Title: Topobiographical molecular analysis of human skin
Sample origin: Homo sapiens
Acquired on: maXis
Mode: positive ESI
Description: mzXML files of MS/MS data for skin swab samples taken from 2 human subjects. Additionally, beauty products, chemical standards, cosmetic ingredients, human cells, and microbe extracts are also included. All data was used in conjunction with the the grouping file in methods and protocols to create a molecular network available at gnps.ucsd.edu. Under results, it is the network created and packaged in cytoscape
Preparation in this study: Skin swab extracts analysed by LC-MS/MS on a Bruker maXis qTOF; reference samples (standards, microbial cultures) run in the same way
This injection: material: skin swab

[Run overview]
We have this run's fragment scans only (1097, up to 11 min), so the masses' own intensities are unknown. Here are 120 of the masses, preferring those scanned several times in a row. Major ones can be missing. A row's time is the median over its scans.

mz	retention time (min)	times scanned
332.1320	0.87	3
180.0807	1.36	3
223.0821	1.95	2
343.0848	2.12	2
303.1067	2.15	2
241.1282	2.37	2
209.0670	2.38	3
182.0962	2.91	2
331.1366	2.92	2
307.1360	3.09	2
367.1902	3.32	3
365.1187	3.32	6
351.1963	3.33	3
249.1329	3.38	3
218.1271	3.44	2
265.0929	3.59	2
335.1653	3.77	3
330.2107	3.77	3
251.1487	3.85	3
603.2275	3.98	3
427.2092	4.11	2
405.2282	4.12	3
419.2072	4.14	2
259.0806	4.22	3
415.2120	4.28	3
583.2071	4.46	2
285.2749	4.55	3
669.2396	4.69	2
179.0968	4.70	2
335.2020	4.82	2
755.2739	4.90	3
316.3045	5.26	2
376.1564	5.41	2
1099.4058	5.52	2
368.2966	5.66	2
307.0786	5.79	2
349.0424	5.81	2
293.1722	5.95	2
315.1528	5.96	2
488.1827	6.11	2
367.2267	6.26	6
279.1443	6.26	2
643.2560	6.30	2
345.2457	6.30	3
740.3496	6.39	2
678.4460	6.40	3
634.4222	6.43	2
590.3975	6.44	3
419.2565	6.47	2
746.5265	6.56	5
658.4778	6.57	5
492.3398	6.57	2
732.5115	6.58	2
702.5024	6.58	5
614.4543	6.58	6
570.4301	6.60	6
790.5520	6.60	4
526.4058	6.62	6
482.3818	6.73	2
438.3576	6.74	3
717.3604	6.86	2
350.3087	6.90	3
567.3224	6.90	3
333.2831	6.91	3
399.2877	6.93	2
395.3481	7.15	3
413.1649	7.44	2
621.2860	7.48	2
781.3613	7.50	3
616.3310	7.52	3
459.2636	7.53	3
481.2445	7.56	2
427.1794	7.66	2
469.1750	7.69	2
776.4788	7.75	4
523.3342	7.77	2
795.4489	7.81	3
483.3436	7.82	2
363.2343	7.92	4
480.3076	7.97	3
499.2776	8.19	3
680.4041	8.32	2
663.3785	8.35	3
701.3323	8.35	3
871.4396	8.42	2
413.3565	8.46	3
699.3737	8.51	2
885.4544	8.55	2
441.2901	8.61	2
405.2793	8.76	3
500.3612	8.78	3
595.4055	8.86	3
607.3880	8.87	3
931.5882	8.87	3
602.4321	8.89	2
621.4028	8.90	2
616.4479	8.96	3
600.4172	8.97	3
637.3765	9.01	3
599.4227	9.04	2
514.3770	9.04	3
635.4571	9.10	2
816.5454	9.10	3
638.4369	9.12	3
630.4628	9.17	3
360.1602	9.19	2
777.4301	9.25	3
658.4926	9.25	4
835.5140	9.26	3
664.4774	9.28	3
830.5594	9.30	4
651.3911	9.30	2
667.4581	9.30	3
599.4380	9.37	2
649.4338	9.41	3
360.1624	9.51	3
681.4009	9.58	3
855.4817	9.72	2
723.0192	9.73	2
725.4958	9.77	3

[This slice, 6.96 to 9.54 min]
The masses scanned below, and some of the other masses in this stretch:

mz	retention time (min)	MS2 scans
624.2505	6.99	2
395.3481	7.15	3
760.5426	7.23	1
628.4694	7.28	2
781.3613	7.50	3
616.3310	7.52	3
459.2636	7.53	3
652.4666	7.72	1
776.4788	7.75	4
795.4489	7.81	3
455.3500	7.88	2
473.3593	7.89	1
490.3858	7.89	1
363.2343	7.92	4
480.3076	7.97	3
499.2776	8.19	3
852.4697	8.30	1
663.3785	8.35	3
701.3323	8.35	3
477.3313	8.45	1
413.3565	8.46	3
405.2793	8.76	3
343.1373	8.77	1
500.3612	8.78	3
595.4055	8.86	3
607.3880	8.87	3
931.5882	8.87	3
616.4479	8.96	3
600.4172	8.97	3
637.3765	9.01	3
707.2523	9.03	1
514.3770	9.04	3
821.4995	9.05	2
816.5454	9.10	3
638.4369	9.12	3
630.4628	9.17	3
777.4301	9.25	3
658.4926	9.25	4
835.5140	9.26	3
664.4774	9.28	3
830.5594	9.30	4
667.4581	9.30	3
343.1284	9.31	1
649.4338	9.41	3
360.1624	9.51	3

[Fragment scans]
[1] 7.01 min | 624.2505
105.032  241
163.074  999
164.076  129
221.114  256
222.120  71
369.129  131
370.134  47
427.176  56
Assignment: Best ion formula, uncertain: C26H42NO16+. This scan alone may not settle the call.
Fragment ions: 105.032: C7H5O+ | 163.074: C10H11O2+ | 221.114: C13H17O3+

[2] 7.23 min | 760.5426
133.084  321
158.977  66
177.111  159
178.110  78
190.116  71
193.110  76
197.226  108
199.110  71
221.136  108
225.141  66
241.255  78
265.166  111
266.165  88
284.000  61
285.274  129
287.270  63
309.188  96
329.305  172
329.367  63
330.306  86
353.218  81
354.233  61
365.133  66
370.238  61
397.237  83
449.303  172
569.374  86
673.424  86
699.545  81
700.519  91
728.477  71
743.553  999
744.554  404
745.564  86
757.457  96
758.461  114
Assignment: Best ion formula, uncertain: C37H78NO14+.

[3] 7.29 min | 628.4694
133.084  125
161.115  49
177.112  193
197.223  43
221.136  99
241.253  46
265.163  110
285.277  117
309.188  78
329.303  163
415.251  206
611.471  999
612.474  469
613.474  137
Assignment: Best ion formula, uncertain: C34H66N3O5S+.
Fragment ions: 241.253: C16H33O+ | 265.163: C16H25OS+ | 285.277: C18H37O2+ | 309.188: C18H29O2S+ | 329.303: C20H41O3+ | 415.251: C22H39O5S+
Ranked candidates for C34H65N3O5S [M+H]+: 0.36 Squalamine, CC(C)C(CCC(C)C1CCC2C3C(O)CC4CC(NCCCNCCCCN)CCC4(C)C3CCC12C)OS(=O)(=O)O | 0.64 none of these

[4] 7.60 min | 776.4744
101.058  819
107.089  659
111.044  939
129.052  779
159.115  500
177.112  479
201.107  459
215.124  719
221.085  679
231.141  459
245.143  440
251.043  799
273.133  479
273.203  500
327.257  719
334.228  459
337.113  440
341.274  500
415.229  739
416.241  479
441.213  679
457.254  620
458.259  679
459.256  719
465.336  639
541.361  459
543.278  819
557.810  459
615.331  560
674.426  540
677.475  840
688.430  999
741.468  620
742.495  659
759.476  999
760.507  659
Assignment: Best ion formula, uncertain: C39H70NO14+. This scan alone may not settle the call.
Fragment ions: 101.058: C5H9O2+ | 111.044: C6H7O2+ | 129.052: C6H9O3+ | 159.115: C12H15+ | 177.112: C8H17O4+ | 215.124: C11H19O4+ | 273.133: C13H21O6+ | 273.203: C15H29O4+ | 337.113: C13H21O10+ | 416.241: C24H34NO5+ | 441.213: C22H33O9+ | 458.259: C19H40NO11+ | 459.256: C23H39O9+ | 465.336: C24H49O8+ | 541.361: C26H53O11+ | 543.278: C27H43O11+ | 615.331: C31H51O12+ (C8H19NO2 lost) | 677.475: C36H69O11+ (C3HNO3 lost)

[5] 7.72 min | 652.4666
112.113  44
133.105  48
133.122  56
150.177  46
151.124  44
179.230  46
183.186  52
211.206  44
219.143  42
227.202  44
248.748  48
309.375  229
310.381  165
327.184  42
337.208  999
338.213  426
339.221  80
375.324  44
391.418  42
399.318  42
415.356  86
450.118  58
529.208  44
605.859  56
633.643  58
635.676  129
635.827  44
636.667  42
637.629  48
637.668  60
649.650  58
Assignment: Best ion formula, uncertain: C35H68NNaO6P+. This ion alone may not settle the call.
Fragment ions: 112.113: C7H14N+ | 133.122: C7H17O2+ | 211.206: C14H27O+ | 227.202: C14H27O2+ | 399.318: C25H44NaO2+

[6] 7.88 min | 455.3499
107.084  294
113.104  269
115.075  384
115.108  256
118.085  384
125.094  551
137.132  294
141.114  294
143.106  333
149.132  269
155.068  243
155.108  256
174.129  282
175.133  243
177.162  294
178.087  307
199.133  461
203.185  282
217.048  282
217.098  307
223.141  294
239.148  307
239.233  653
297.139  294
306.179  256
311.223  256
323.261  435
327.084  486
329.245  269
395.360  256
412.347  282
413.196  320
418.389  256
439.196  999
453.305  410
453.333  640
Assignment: Best ion formula, uncertain: C30H47O3+. This ion alone may not settle the call.

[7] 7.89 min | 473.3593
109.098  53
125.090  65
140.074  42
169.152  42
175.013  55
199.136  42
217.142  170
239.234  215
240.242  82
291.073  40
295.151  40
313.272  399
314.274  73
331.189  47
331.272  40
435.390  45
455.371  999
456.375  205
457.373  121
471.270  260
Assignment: Best ion formula, uncertain: C30H49O4+. This scan alone may not settle the call. Some main peaks are unassigned, so the spectrum may be mixed.

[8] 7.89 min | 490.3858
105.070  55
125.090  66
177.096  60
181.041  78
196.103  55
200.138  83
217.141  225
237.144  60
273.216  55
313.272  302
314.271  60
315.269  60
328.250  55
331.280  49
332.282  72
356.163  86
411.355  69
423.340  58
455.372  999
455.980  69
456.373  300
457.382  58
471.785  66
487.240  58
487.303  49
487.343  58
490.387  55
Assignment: Best ion formula, uncertain: C30H52NO4+. This ion alone may not settle the call.
Fragment ions: 105.070: C8H9+ | 217.141: C11H21O4+ | 313.272: C19H37O3+ (C11H15NO lost) | 314.271: C18H36NO3+ (C12H16O lost) | 315.269: C22H35O+ (C8H17NO3 lost) | 328.250: C18H34NO4+ (C12H18 lost) | 331.280: C19H39O4+ (C11H13N lost) | 423.340: C26H47O4+ (C4H5N lost) | 490.387: C30H52NO4+ (precursor)

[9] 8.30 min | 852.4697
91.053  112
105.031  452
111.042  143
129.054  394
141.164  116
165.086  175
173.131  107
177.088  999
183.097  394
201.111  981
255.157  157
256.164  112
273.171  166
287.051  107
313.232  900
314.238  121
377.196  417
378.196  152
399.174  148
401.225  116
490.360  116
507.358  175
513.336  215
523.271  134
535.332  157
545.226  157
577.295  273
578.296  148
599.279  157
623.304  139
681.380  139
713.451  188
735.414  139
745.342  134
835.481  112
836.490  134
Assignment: Best ion formula, uncertain: C44H70NO15+.
Fragment ions: 91.053: C7H7+ | 105.031: C7H5O+ | 111.042: C6H7O2+ | 129.054: C6H9O3+ | 141.164: C10H21+ | 173.131: C13H17+ | 177.088: C11H13O2+ | 201.111: C10H17O4+ | 255.157: C14H23O4+ | 313.232: C18H33O4+ | 377.196: C21H29O6+ | 401.225: C31H29+ | 490.360: C33H48NO2+ | 513.336: C28H49O8+ | 523.271: C24H43O12+ | 577.295: C31H45O10+ | 623.304: C32H47O12+ | 681.380: C36H57O12+ (C8H13NO3 lost)

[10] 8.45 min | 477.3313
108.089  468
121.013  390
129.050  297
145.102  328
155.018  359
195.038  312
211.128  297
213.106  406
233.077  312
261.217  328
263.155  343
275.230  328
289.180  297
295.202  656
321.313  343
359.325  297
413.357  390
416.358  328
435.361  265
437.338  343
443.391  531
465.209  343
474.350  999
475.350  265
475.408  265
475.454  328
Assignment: Best ion formula, uncertain: C30H46NaO3+. This ion alone may not settle the call.

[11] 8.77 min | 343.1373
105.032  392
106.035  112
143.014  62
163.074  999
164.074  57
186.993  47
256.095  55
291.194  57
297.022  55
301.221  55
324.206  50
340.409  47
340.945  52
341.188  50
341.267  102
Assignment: Best ion formula, uncertain: C16H23O8+. This scan alone may not settle the call.
Fragment ions: 105.032: C7H5O+ | 163.074: C10H11O2+ (C6H12O6 lost)

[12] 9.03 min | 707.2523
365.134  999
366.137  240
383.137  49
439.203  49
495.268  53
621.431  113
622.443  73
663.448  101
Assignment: Best ion formula, uncertain: C32H44NaO16+.
Fragment ions: 439.203: C24H32NaO6+

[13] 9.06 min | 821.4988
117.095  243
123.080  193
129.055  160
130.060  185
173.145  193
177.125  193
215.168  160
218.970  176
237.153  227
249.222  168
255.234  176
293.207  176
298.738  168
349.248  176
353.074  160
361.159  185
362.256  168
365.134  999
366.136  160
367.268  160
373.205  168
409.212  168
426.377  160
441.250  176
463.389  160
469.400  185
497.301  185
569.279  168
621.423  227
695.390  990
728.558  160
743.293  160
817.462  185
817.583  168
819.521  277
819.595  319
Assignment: Ion C43H74NaO13+, likely [M+Na]+ of C43H74O13; structure open. This ion alone may not settle the call.
Fragment ions: 123.080: C8H11O+ | 129.055: C6H9O3+ | 249.222: C17H29O+ | 367.268: C18H39O7+ | 373.205: C15H33O10+ | 497.301: C25H46NaO8+

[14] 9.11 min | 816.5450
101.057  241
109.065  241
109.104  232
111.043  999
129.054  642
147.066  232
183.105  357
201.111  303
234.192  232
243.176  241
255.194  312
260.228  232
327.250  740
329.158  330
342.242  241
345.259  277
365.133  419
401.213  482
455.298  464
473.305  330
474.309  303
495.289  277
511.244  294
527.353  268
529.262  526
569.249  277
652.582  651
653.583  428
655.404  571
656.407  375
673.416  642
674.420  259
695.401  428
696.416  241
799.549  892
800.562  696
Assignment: Elutes with scan 13, and together they fit one molecule, C43H74O13, as [M+Na]+ there and [M+NH4]+ here. The ion is then C43H78NO13+.
Fragment ions: 109.065: C7H9O+ | 111.043: C6H7O2+ | 129.054: C6H9O3+ | 147.066: C6H11O4+ | 201.111: C10H17O4+ | 255.194: C15H27O3+ | 327.250: C19H35O4+ | 329.158: C16H25O7+ | 342.242: C22H32NO2+ | 455.298: C25H43O7+ | 473.305: C25H45O8+ | 495.289: C27H43O8+ | 527.353: C29H51O8+ | 529.262: C26H41O11+ | 655.404: C35H59O11+ (C8H19NO2 lost) | 673.416: C35H61O12+ (C8H17NO lost)

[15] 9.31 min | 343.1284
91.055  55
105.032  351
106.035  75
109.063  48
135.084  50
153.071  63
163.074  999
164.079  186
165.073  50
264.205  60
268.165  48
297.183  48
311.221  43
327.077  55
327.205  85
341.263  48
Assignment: Best ion formula, uncertain: C13H24N2NaO5S+. This spectrum alone may not be enough to confirm it.
Fragment ions: 91.055: C7H7+ | 135.084: C6H15OS+

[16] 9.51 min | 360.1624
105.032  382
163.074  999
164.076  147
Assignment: Best ion formula, uncertain: C16H26NO8+. This scan alone may not settle the call.
Fragment ions: 105.032: C7H5O+ | 163.074: C10H11O2+ (C6H15NO6 lost)

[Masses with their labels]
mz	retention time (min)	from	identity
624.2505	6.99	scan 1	tentatively C26H42NO16+
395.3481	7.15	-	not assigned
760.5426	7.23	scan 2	tentatively C37H78NO14+
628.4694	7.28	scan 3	tentatively C34H66N3O5S+
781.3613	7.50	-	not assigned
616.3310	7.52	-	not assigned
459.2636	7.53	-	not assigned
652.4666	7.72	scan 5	tentatively C35H68NNaO6P+
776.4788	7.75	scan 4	tentatively C39H70NO14+
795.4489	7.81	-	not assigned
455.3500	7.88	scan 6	tentatively C30H47O3+
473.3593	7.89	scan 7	tentatively C30H49O4+ (the spectrum may be mixed)
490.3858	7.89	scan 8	tentatively C30H52NO4+
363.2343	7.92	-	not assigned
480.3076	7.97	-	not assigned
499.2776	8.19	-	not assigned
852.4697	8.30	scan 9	tentatively C44H70NO15+
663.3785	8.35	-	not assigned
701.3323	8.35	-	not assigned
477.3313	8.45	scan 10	tentatively C30H46NaO3+
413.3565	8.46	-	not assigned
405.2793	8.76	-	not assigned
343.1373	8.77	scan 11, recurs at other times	tentatively C16H23O8+ (perhaps background, or a peak's tail)
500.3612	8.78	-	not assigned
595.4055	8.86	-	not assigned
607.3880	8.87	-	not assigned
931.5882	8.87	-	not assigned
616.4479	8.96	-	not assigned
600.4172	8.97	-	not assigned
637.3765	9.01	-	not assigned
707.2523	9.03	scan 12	tentatively C32H44NaO16+
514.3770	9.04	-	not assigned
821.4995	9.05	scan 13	probably C43H74O13 [M+Na]+
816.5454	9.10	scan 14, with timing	probably [M+NH4]+ of the molecule that gives 821.4995 (C43H74O13)
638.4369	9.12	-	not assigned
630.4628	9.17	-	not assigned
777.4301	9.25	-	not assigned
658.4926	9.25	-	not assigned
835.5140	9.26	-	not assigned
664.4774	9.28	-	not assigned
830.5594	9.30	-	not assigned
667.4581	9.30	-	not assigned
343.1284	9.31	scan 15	tentatively C13H24N2NaO5S+
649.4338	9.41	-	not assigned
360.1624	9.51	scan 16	tentatively C16H26NO8+

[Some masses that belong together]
- At 9.05 min, 2 masses probably come from one molecule, C43H74O13: 821.4995 [M+Na]+ and 816.5454 [M+NH4]+.